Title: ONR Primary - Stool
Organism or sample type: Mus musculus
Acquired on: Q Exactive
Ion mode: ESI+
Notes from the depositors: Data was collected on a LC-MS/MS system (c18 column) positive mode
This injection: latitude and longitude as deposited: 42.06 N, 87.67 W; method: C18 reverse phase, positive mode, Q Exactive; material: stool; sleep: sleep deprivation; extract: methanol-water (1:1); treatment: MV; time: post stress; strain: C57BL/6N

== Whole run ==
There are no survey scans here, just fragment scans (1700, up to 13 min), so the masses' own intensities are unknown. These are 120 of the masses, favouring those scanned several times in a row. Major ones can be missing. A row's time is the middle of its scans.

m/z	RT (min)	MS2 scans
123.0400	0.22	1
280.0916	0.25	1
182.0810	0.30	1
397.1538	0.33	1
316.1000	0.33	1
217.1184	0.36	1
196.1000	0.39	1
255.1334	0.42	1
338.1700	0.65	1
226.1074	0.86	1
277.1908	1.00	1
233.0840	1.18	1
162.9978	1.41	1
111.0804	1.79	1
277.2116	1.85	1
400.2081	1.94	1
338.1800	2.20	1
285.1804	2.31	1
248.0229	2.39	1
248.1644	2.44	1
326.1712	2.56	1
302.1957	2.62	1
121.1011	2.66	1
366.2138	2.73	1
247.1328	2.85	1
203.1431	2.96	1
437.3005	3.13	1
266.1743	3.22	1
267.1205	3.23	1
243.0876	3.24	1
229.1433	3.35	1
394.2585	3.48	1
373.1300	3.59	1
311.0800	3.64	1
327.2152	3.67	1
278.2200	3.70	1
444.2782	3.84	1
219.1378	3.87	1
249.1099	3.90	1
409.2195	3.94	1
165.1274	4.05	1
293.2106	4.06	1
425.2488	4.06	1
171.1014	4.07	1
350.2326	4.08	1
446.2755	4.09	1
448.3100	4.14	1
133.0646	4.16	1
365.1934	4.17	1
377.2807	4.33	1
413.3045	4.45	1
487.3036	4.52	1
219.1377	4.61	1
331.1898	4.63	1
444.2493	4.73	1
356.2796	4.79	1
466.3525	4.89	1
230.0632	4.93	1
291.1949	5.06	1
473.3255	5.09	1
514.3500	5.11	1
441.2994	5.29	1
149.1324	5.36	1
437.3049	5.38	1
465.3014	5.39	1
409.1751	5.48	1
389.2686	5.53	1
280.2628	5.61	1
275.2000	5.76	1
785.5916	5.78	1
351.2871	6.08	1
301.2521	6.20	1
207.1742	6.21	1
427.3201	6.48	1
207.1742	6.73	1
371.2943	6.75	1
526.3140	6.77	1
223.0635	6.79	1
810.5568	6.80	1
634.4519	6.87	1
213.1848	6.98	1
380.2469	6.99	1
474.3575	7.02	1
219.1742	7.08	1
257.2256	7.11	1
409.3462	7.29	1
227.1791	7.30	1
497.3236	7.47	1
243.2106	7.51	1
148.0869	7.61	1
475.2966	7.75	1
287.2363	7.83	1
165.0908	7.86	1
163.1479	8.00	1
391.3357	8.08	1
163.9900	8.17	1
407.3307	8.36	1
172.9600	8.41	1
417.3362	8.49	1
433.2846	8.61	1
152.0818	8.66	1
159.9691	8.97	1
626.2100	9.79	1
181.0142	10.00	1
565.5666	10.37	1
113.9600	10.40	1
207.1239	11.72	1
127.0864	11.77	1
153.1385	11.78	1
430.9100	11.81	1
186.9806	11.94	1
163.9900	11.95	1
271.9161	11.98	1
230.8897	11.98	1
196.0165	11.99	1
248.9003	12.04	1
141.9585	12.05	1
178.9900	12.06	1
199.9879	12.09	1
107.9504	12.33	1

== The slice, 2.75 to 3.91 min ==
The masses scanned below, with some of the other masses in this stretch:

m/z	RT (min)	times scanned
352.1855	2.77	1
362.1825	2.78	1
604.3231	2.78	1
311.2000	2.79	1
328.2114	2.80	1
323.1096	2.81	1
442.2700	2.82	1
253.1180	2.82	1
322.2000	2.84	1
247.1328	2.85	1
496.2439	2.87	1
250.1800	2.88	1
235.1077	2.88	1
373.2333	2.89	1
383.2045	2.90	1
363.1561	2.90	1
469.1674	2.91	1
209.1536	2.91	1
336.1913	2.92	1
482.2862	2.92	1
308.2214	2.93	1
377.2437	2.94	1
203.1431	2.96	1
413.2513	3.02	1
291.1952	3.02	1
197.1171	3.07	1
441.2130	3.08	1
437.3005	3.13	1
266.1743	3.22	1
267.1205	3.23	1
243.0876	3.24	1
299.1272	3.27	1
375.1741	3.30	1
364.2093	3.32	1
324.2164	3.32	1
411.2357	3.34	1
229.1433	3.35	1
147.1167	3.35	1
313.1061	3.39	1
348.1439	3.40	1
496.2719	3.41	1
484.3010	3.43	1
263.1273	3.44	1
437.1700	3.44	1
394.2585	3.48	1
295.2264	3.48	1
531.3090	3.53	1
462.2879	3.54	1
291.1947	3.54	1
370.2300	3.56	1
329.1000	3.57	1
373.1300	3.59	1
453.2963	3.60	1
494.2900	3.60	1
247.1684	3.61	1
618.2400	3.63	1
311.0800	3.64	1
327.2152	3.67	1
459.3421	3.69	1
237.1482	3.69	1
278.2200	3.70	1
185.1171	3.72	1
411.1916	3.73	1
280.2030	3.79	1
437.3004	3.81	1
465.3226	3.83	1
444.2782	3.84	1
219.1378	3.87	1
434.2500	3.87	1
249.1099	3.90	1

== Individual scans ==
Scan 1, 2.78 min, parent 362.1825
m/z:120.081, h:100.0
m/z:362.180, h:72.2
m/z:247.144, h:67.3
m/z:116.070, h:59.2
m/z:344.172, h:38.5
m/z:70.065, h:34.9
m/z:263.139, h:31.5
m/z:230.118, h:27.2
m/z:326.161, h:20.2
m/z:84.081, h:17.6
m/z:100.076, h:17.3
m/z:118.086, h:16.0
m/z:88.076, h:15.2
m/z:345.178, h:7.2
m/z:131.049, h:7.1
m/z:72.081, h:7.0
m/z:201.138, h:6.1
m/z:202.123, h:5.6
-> Losses from the precursor: H2O to 344.172, 2 H2O to 326.161. Low-mass fragments fit 120.081 C8H10N+, 118.086 C5H12NO2+, 116.070 C5H10NO2+, 100.076 C5H10NO+, 88.076 C4H10NO+, 84.081 C5H10N+, 72.081 C4H10N+, 70.065 C4H8N+.

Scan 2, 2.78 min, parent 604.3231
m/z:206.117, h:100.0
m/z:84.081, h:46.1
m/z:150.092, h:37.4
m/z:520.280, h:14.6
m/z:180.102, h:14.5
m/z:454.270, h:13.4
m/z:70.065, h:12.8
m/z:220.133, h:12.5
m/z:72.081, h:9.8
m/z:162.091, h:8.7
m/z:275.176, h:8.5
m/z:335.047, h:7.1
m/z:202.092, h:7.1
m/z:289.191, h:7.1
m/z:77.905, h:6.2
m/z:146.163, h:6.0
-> Ranked ion formulas (unconfirmed): C31H46N3O9+ 0.09. Low-mass fragments fit 150.092 C9H12NO+, 84.081 C5H10N+, 72.081 C4H10N+, 70.065 C4H8N+.

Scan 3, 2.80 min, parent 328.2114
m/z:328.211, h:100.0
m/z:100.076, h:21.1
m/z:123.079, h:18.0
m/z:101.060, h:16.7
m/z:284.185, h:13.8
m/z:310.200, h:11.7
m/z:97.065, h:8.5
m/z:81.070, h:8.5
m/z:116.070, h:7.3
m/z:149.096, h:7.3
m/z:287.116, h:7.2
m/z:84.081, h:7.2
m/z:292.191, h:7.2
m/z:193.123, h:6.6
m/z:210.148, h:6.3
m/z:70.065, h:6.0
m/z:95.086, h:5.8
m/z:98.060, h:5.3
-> Ion formula C17H30NO5+; adduct and structure open. Estimated probability 0.92.
Fragment ions: m/z 70.065 C4H8N+ | m/z 81.070 C6H9+ | m/z 84.081 C5H10N+ | m/z 95.086 C7H11+ | m/z 97.065 C6H9O+ | m/z 98.060 C5H8NO+ | m/z 100.076 C5H10NO+ | m/z 101.060 C5H9O2+ | m/z 116.070 C5H10NO2+ | m/z 149.096 C10H13O+ | m/z 193.123 C12H17O2+ | m/z 210.148 C12H20NO2+ | m/z 284.185 C15H26NO4+ | m/z 292.191 C17H26NO3+ | m/z 310.200 C17H28NO4+ | m/z 328.211 precursor

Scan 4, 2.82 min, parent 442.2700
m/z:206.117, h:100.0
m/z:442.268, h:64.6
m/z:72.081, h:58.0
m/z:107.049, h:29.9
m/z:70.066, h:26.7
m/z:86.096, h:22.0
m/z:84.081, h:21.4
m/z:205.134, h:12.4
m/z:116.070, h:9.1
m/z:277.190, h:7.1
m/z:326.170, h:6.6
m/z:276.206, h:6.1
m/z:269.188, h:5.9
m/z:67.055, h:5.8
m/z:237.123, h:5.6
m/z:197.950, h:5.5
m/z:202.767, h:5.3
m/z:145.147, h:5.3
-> C25H36N3O4+; most likely C25H35N3O4 as [M+H]+. No structure assigned. Estimated probability 0.93. Class: Phenols.
Chance of each structure for C25H35N3O4 [M+H]+: NCCCCN(CCCNC(=O)CCc1ccc(O)cc1)C(=O)CCc1ccc(O)cc1 (in silico), p=17% | O=C(CCc1ccc(O)cc1)NCCCCNCCCNC(=O)CCc1ccc(O)cc1 (in silico), p=3% | something else, p=80%
Fragment ions: m/z 67.055 C5H7+ | m/z 70.066 C4H8N+ | m/z 72.081 C4H10N+ | m/z 84.081 C5H10N+ | m/z 86.096 C5H12N+ | m/z 107.049 C7H7O+ | m/z 116.070 C5H10NO2+ | m/z 205.134 C12H17N2O+ | m/z 206.117 C12H16NO2+ | m/z 237.123 C12H17N2O3+ | m/z 276.206 C16H26N3O+ | m/z 277.190 C16H25N2O2+ | m/z 442.268 precursor

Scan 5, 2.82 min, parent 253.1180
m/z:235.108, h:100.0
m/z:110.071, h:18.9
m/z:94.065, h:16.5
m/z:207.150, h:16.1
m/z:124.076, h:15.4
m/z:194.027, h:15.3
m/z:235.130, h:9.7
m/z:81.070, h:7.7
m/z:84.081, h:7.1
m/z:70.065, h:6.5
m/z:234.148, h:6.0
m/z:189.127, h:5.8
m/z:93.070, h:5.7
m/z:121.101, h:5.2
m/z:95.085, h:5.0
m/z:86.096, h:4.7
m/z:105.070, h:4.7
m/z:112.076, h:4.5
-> C12H17N2O4+; most likely C12H16N2O4 as [M+H]+. No structure assigned. Estimated probability 0.72.
Chance of each structure for C12H16N2O4 [M+H]+: 3-ethyl-2,5-pyrazinedipropanoic acid, CCc1nc(CCC(=O)O)cnc1CCC(=O)O, p=44% | Cc1nc(CCC(=O)O)c(C)nc1CCC(=O)O, p=7% | O=C(O)CCCc1cnc(CCCC(=O)O)cn1 (in silico), p=4% | something else, p=45%
Fragment ions: m/z 70.065 C4H8N+ | m/z 81.070 C6H9+ | m/z 84.081 C5H10N+ | m/z 86.096 C5H12N+ | m/z 93.070 C7H9+ | m/z 94.065 C6H8N+ | m/z 95.085 C7H11+ | m/z 105.070 C8H9+ | m/z 121.101 C9H13+ | m/z 124.076 C7H10NO+ | m/z 235.108 C12H15N2O3+

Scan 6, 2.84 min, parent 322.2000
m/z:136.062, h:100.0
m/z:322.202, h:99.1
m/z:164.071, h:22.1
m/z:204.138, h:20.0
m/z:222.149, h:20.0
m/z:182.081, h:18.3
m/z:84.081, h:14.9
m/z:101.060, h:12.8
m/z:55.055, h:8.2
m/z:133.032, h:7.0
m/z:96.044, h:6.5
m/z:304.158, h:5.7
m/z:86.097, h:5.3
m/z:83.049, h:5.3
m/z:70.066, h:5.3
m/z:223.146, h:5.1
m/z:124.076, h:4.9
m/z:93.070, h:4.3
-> Ion formula C18H28NO4+; adduct and structure open. Estimated probability 0.96.
Fragment ions: m/z 55.055 C4H7+ | m/z 70.066 C4H8N+ | m/z 83.049 C5H7O+ | m/z 84.081 C5H10N+ | m/z 86.097 C5H12N+ | m/z 93.070 C7H9+ | m/z 96.044 C5H6NO+ | m/z 101.060 C5H9O2+ | m/z 124.076 C7H10NO+ | m/z 164.071 C9H10NO2+ | m/z 182.081 C9H12NO3+ | m/z 204.138 C13H18NO+ | m/z 222.149 C13H20NO2+ | m/z 322.202 precursor

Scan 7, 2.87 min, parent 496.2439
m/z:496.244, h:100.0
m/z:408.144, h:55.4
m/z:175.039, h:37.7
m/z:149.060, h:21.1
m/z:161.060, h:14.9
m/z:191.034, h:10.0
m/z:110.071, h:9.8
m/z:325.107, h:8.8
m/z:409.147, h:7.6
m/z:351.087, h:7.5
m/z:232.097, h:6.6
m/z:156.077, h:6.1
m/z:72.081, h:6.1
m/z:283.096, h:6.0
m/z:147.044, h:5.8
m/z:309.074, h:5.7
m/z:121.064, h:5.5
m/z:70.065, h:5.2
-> C27H34N3O6+; most likely C27H33N3O6 as [M+H]+. No structure assigned. Estimated probability 0.95.
Chance of each structure for C27H33N3O6 [M+H]+: COc1c2ccc(c1OC)Oc1cc(ccc1O)C=CC(=O)NCCCNCCCCNC(=O)C=C2, p=9% | COc1ccc2cc1Oc1cc(cc(OC)c1O)C=CC(=O)NCCCCNCCCNC(=O)C=C2, p=6% | COc1cc2ccc1Oc1cc(cc(OC)c1O)C=CC(=O)NCCCCNCCCNC(=O)C=C2 (in silico), p=4% | COc1cc2ccc1Oc1cc(cc(OC)c1O)C=CC(=O)NCCCNCCCCNC(=O)C=C2 (in silico), p=3% | something else, p=78%
Fragment ions: m/z 70.065 C4H8N+ | m/z 72.081 C4H10N+ | m/z 110.071 C5H8N3+ | m/z 121.064 C8H9O+ | m/z 147.044 C9H7O2+ | m/z 149.060 C9H9O2+ | m/z 156.077 C6H10N3O2+ | m/z 161.060 C10H9O2+ | m/z 175.039 C10H7O3+ | m/z 191.034 C10H7O4+ | m/z 232.097 C13H14NO3+ | m/z 283.096 C17H15O4+ | m/z 325.107 C19H17O5+ | m/z 351.087 C20H15O6+ | m/z 408.144 C23H22NO6+ | m/z 496.244 precursor

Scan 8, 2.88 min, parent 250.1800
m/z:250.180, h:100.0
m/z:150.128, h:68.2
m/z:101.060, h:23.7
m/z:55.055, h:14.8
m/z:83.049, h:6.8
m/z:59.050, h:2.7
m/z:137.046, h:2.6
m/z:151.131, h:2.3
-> Ion formula C15H24NO2+; adduct and structure open. Estimated probability 1.00.
Fragment ions: m/z 55.055 C4H7+ | m/z 59.050 C3H7O+ | m/z 83.049 C5H7O+ | m/z 101.060 C5H9O2+ | m/z 150.128 C10H16N+ | m/z 250.180 precursor

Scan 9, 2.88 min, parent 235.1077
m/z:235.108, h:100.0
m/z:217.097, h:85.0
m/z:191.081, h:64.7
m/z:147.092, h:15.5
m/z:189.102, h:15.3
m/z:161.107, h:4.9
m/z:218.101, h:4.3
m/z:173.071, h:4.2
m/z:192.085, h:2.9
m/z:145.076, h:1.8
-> Ion formula C12H15N2O3+; adduct and structure open. Estimated probability 1.00.
Fragment ions: m/z 147.092 C9H11N2+ | m/z 161.107 C10H13N2+ | m/z 173.071 C10H9N2O+ | m/z 189.102 C11H13N2O+ | m/z 191.081 C10H11N2O2+ | m/z 217.097 C12H13N2O2+ | m/z 235.108 precursor

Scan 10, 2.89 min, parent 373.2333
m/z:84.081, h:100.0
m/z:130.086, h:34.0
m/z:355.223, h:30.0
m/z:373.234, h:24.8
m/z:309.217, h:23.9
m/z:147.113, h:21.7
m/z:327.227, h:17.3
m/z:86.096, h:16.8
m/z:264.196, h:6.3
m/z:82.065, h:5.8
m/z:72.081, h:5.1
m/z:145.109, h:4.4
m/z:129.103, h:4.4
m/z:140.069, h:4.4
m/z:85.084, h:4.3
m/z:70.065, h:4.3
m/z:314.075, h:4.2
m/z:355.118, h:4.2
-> C18H33N2O6+; most likely C18H32N2O6 as [M+H]+. No structure assigned. Estimated probability 0.73.
Fragment ions: m/z 70.065 C4H8N+ | m/z 72.081 C4H10N+ | m/z 82.065 C5H8N+ | m/z 84.081 C5H10N+ | m/z 86.096 C5H12N+ | m/z 129.103 C6H13N2O+ | m/z 130.086 C6H12NO2+ | m/z 147.113 C6H15N2O2+ | m/z 264.196 C16H26NO2+ | m/z 309.217 C17H29N2O3+ | m/z 327.227 C17H31N2O4+ | m/z 355.223 C18H31N2O5+ | m/z 373.234 precursor

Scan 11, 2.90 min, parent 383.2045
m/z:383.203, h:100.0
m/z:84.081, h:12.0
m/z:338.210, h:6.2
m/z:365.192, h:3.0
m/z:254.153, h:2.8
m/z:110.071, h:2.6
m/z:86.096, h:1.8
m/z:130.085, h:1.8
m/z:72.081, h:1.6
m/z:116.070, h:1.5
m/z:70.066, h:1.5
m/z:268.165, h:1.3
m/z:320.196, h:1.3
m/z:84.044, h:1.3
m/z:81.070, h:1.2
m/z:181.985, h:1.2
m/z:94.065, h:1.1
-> Low-mass fragments fit 116.070 C5H10NO2+, 110.071 C5H8N3+, 94.065 C6H8N+, 86.096 C5H12N+, 84.081 C5H10N+, 84.044 C4H6NO+, 81.070 C6H9+, 72.081 C4H10N+, 70.066 C4H8N+.

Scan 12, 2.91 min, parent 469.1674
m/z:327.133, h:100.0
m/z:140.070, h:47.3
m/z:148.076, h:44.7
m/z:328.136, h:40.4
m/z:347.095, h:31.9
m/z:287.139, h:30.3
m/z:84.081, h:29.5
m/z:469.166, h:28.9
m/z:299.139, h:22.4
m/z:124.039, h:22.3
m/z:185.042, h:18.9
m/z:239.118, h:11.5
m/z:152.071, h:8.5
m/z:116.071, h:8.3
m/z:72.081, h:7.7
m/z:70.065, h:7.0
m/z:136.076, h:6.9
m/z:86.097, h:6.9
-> Low-mass fragments fit 152.071 C8H10NO2+, 136.076 C8H10NO+, 124.039 C6H6NO2+, 116.071 C5H10NO2+, 86.097 C5H12N+, 84.081 C5H10N+, 72.081 C4H10N+, 70.065 C4H8N+.

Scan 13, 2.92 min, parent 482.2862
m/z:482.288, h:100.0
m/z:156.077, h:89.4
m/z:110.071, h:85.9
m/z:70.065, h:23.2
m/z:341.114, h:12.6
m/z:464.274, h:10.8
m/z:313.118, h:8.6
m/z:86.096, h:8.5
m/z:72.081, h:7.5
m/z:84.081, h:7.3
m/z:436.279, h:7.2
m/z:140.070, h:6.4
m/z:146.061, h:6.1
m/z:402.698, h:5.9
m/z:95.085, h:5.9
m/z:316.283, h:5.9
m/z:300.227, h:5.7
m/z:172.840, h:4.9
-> Ranked ion formulas (unconfirmed): C24H40N3O7+ 0.52. If right, neutral C24H39N3O7, [M+H]+. If C24H40N3O7+: fragment formulas: 464.274 C24H38N3O6+, 436.279 C23H38N3O5+, 300.227 C15H30N3O3+, 156.077 C6H10N3O2+, 146.061 C9H8NO+, 140.070 C7H10NO2+, 110.071 C5H8N3+, 95.085 C7H11+, 86.096 C5H12N+, 84.081 C5H10N+, 72.081 C4H10N+, 70.065 C4H8N+.

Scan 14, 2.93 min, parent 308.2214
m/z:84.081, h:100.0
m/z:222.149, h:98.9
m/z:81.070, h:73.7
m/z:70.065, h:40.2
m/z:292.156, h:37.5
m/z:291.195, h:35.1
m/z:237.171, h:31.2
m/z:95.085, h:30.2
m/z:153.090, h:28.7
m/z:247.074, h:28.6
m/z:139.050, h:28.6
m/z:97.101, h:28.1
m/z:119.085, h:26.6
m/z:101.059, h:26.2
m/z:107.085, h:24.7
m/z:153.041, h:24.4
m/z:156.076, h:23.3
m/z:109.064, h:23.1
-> Ion formula C18H30NO3+; adduct and structure open. Estimated probability 0.97.
Fragment ions: m/z 81.070 C6H9+ | m/z 95.085 C7H11+ | m/z 97.101 C7H13+ | m/z 101.059 C5H9O2+ | m/z 107.085 C8H11+ | m/z 109.064 C7H9O+ | m/z 119.085 C9H11+ | m/z 153.090 C9H13O2+ | m/z 222.149 C13H20NO2+ | m/z 237.171 C14H23NO2+• | m/z 291.195 C18H27O3+

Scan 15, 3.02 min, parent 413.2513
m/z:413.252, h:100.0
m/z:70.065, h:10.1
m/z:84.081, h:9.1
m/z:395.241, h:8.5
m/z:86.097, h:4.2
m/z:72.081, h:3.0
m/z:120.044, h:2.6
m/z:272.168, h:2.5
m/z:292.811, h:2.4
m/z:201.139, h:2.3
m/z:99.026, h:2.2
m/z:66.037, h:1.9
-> Ranked ion formulas (unconfirmed): C21H34N4NaO3+ 0.09. Losses from the precursor: H2O to 395.241. Low-mass fragments fit 86.097 C5H12N+, 84.081 C5H10N+, 72.081 C4H10N+, 70.065 C4H8N+.

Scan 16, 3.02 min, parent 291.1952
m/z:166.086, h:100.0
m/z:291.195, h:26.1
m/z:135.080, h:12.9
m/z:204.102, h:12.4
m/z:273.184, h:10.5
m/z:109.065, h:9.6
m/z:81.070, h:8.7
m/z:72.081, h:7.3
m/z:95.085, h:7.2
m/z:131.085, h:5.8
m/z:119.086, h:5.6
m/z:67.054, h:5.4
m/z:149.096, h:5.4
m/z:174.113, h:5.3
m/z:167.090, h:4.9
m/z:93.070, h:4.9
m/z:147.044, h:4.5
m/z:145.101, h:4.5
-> Ion formula C18H27O3+; adduct and structure open. Much of the strong signal is not assigned to this ion.

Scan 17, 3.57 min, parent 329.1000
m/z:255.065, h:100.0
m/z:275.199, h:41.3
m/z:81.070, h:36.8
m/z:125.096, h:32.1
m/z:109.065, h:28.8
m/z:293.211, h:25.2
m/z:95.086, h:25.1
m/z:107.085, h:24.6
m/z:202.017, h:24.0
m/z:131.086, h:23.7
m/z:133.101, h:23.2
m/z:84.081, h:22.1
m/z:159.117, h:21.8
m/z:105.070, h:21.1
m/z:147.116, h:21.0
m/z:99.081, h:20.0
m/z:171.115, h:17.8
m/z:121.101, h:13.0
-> Low-mass fragments fit 159.117 C12H15+, 147.116 C11H15+, 133.101 C10H13+, 131.086 C10H11+, 125.096 C8H13O+, 121.101 C9H13+, 109.065 C7H9O+, 107.085 C8H11+, 105.070 C8H9+, 99.081 C6H11O+, 95.086 C7H11+, 84.081 C5H10N+, 81.070 C6H9+.

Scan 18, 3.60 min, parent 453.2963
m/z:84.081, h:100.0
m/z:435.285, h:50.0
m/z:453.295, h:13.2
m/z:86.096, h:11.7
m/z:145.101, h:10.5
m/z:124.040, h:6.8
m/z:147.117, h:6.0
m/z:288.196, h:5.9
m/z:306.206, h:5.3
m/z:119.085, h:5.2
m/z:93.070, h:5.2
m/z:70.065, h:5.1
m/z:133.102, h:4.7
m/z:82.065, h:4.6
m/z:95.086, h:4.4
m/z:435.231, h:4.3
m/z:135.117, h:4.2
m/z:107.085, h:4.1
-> Ion formula probably C24H41N2O6+. This scan alone may not settle the call. Estimated probability 0.69.
Fragment ions: m/z 70.065 C4H8N+ | m/z 82.065 C5H8N+ | m/z 84.081 C5H10N+ | m/z 86.096 C5H12N+ | m/z 93.070 C7H9+ | m/z 95.086 C7H11+ | m/z 107.085 C8H11+ | m/z 119.085 C9H11+ | m/z 124.040 C6H6NO2+ | m/z 133.102 C10H13+ | m/z 135.117 C10H15+ | m/z 145.101 C11H13+ | m/z 147.117 C11H15+ | m/z 288.196 C18H26NO2+ | m/z 306.206 C18H28NO3+ | m/z 435.285 C24H39N2O5+ | m/z 453.295 precursor

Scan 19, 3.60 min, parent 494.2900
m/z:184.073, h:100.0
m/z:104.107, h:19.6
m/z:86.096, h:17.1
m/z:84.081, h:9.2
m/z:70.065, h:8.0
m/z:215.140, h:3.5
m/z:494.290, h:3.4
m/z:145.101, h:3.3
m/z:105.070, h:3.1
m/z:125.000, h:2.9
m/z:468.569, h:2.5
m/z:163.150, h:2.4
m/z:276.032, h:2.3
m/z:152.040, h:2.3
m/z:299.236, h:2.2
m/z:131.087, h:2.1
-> Ion formula probably C23H45NO8P+. This scan alone may not settle the call. Estimated probability 0.64.
Fragment ions: m/z 70.065 C4H8N+ | m/z 84.081 C5H10N+ | m/z 86.096 C5H12N+ | m/z 104.107 C5H14NO+ | m/z 184.073 C5H15NO4P+ | m/z 494.290 precursor

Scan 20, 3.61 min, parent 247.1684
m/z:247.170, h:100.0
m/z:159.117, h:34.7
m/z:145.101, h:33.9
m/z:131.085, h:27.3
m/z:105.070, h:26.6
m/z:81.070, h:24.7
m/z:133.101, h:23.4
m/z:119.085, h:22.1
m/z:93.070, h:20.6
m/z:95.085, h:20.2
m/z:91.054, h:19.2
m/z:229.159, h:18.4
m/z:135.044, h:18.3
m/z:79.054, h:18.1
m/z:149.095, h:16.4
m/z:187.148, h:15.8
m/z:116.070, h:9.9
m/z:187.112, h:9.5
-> Losses from the precursor: H2O to 229.159, C2H4O2 to 187.148. Low-mass fragments fit 159.117 C12H15+, 145.101 C11H13+, 133.101 C10H13+, 131.085 C10H11+, 119.085 C9H11+, 105.070 C8H9+, 95.085 C7H11+, 93.070 C7H9+, 91.054 C7H7+, 81.070 C6H9+, 79.054 C6H7+.

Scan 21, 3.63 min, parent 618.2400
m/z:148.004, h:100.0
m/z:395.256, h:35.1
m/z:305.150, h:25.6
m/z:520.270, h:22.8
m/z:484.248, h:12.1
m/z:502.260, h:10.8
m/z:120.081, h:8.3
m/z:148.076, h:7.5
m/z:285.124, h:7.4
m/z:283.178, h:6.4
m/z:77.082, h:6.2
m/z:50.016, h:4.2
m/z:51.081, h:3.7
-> Tentatively CC(CCC(=O)NCCS(=O)(=O)O)C1CCC2C3C(OS(=O)(=O)O)C(O)C4CC(O)CCC4(C)C3CCC12C or a related isomer (C26H45NO10S2, [M+Na]+). Estimated probability 0.51. Class: Steroids and steroid derivatives.
Fragment ions: m/z 120.081 C8H10N+ | m/z 148.076 C9H10NO+ | m/z 520.270 C26H43NNaO6S+

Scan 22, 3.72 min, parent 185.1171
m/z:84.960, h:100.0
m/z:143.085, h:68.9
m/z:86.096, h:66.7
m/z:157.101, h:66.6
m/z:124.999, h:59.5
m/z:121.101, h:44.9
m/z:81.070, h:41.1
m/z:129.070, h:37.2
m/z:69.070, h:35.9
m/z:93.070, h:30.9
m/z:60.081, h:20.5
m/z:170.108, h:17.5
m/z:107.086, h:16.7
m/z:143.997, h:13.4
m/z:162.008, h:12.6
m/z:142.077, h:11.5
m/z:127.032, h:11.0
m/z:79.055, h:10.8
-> Losses from the precursor: CH2O2 + H2O to 121.101. Low-mass fragments fit 121.101 C9H13+, 107.086 C8H11+, 93.070 C7H9+, 81.070 C6H9+, 79.055 C6H7+, 69.070 C5H9+, 60.081 C3H10N+.

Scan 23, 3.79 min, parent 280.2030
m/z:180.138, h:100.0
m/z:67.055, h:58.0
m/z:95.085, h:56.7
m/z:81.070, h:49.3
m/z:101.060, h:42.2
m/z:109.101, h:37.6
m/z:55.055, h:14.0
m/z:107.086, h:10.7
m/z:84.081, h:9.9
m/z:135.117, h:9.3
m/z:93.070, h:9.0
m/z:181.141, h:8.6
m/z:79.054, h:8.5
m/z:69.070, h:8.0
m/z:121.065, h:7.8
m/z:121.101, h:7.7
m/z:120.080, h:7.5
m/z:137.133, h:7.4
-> Low-mass fragments fit 135.117 C10H15+, 121.101 C9H13+, 121.065 C8H9O+, 120.080 C8H10N+, 109.101 C8H13+, 107.086 C8H11+, 101.060 C5H9O2+, 95.085 C7H11+, 93.070 C7H9+, 84.081 C5H10N+, 81.070 C6H9+, 79.054 C6H7+, 69.070 C5H9+, 67.055 C5H7+, 55.055 C4H7+.

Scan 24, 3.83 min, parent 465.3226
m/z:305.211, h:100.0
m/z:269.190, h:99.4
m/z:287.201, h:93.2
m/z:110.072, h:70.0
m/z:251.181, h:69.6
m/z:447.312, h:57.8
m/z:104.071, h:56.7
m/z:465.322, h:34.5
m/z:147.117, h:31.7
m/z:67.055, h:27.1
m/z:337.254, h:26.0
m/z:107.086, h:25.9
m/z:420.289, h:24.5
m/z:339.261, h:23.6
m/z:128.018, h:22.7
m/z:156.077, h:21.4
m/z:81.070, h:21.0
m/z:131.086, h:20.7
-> Ranked ion formulas (unconfirmed): C28H41N4O2+ 0.14. Losses from the precursor: H2O to 447.312. Low-mass fragments fit 147.117 C11H15+, 131.086 C10H11+, 107.086 C8H11+, 104.071 C4H10NO2+, 81.070 C6H9+, 67.055 C5H7+.

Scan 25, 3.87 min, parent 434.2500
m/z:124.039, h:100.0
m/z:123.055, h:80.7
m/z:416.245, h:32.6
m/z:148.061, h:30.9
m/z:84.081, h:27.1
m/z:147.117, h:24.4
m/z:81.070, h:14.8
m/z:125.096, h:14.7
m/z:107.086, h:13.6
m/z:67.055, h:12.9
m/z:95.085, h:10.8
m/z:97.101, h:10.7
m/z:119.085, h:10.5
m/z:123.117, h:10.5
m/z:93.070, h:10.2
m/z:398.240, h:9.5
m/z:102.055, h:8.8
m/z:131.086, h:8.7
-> Low-mass fragments fit 147.117 C11H15+, 131.086 C10H11+, 124.039 C6H6NO2+, 123.117 C9H15+, 119.085 C9H11+, 107.086 C8H11+, 102.055 C4H8NO2+, 97.101 C7H13+, 95.085 C7H11+, 93.070 C7H9+, 84.081 C5H10N+, 81.070 C6H9+, 67.055 C5H7+.

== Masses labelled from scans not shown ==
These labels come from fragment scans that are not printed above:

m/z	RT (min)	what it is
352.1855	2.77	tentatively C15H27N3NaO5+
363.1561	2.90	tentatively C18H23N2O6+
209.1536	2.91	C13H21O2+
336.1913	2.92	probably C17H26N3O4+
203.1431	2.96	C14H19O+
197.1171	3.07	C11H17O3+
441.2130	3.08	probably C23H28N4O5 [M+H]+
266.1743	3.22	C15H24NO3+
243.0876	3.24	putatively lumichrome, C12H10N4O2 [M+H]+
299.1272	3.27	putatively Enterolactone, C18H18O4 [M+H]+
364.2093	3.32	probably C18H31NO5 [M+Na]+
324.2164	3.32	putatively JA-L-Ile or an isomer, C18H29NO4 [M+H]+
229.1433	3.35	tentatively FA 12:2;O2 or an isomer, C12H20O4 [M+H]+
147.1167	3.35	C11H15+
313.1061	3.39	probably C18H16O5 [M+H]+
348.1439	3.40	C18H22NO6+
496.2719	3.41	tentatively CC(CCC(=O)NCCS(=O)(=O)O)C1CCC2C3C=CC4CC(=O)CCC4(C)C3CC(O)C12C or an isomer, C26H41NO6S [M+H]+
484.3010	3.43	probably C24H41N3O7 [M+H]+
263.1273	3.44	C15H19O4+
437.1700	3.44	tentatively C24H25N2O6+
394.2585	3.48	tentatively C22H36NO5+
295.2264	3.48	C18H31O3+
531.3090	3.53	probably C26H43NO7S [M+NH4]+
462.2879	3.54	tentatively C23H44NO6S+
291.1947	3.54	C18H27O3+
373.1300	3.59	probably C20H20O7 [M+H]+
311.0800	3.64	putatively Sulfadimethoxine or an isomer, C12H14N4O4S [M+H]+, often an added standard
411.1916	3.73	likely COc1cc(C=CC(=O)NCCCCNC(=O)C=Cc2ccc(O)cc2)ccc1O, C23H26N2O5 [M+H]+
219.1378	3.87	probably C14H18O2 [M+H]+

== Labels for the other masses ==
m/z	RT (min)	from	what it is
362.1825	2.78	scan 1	unlabelled
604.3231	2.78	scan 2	unlabelled
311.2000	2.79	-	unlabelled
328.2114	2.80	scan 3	C17H30NO5+
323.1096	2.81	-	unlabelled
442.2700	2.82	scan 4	probably C25H35N3O4 [M+H]+
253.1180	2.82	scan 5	probably C12H16N2O4 [M+H]+
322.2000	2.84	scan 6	C18H28NO4+
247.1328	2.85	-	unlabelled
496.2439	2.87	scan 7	probably C27H33N3O6 [M+H]+
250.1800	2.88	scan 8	C15H24NO2+
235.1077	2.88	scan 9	C12H15N2O3+
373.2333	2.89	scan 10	probably C18H32N2O6 [M+H]+
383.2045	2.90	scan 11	unlabelled
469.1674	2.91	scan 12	unlabelled
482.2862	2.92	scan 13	unlabelled
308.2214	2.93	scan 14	C18H30NO3+
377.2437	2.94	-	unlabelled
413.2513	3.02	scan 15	unlabelled
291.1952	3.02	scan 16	probably C18H27O3+ (the spectrum may be mixed)
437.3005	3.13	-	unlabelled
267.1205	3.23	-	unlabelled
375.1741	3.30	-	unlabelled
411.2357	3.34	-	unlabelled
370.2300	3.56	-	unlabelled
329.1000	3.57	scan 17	unlabelled
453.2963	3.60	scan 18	tentatively C24H41N2O6+
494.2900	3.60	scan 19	tentatively C23H45NO8P+
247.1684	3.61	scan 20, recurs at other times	unlabelled (perhaps background, or a peak's tail)
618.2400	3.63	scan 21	tentatively CC(CCC(=O)NCCS(=O)(=O)O)C1CCC2C3C(OS(=O)(=O)O)C(O)C4CC(O)CCC4(C)C3CCC12C or an isomer, C26H45NO10S2 [M+Na]+
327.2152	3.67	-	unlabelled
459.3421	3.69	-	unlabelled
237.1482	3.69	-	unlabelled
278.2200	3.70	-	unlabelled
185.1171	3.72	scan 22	unlabelled
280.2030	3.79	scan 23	unlabelled
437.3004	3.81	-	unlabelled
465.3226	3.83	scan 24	unlabelled
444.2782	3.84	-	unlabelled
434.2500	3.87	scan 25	unlabelled
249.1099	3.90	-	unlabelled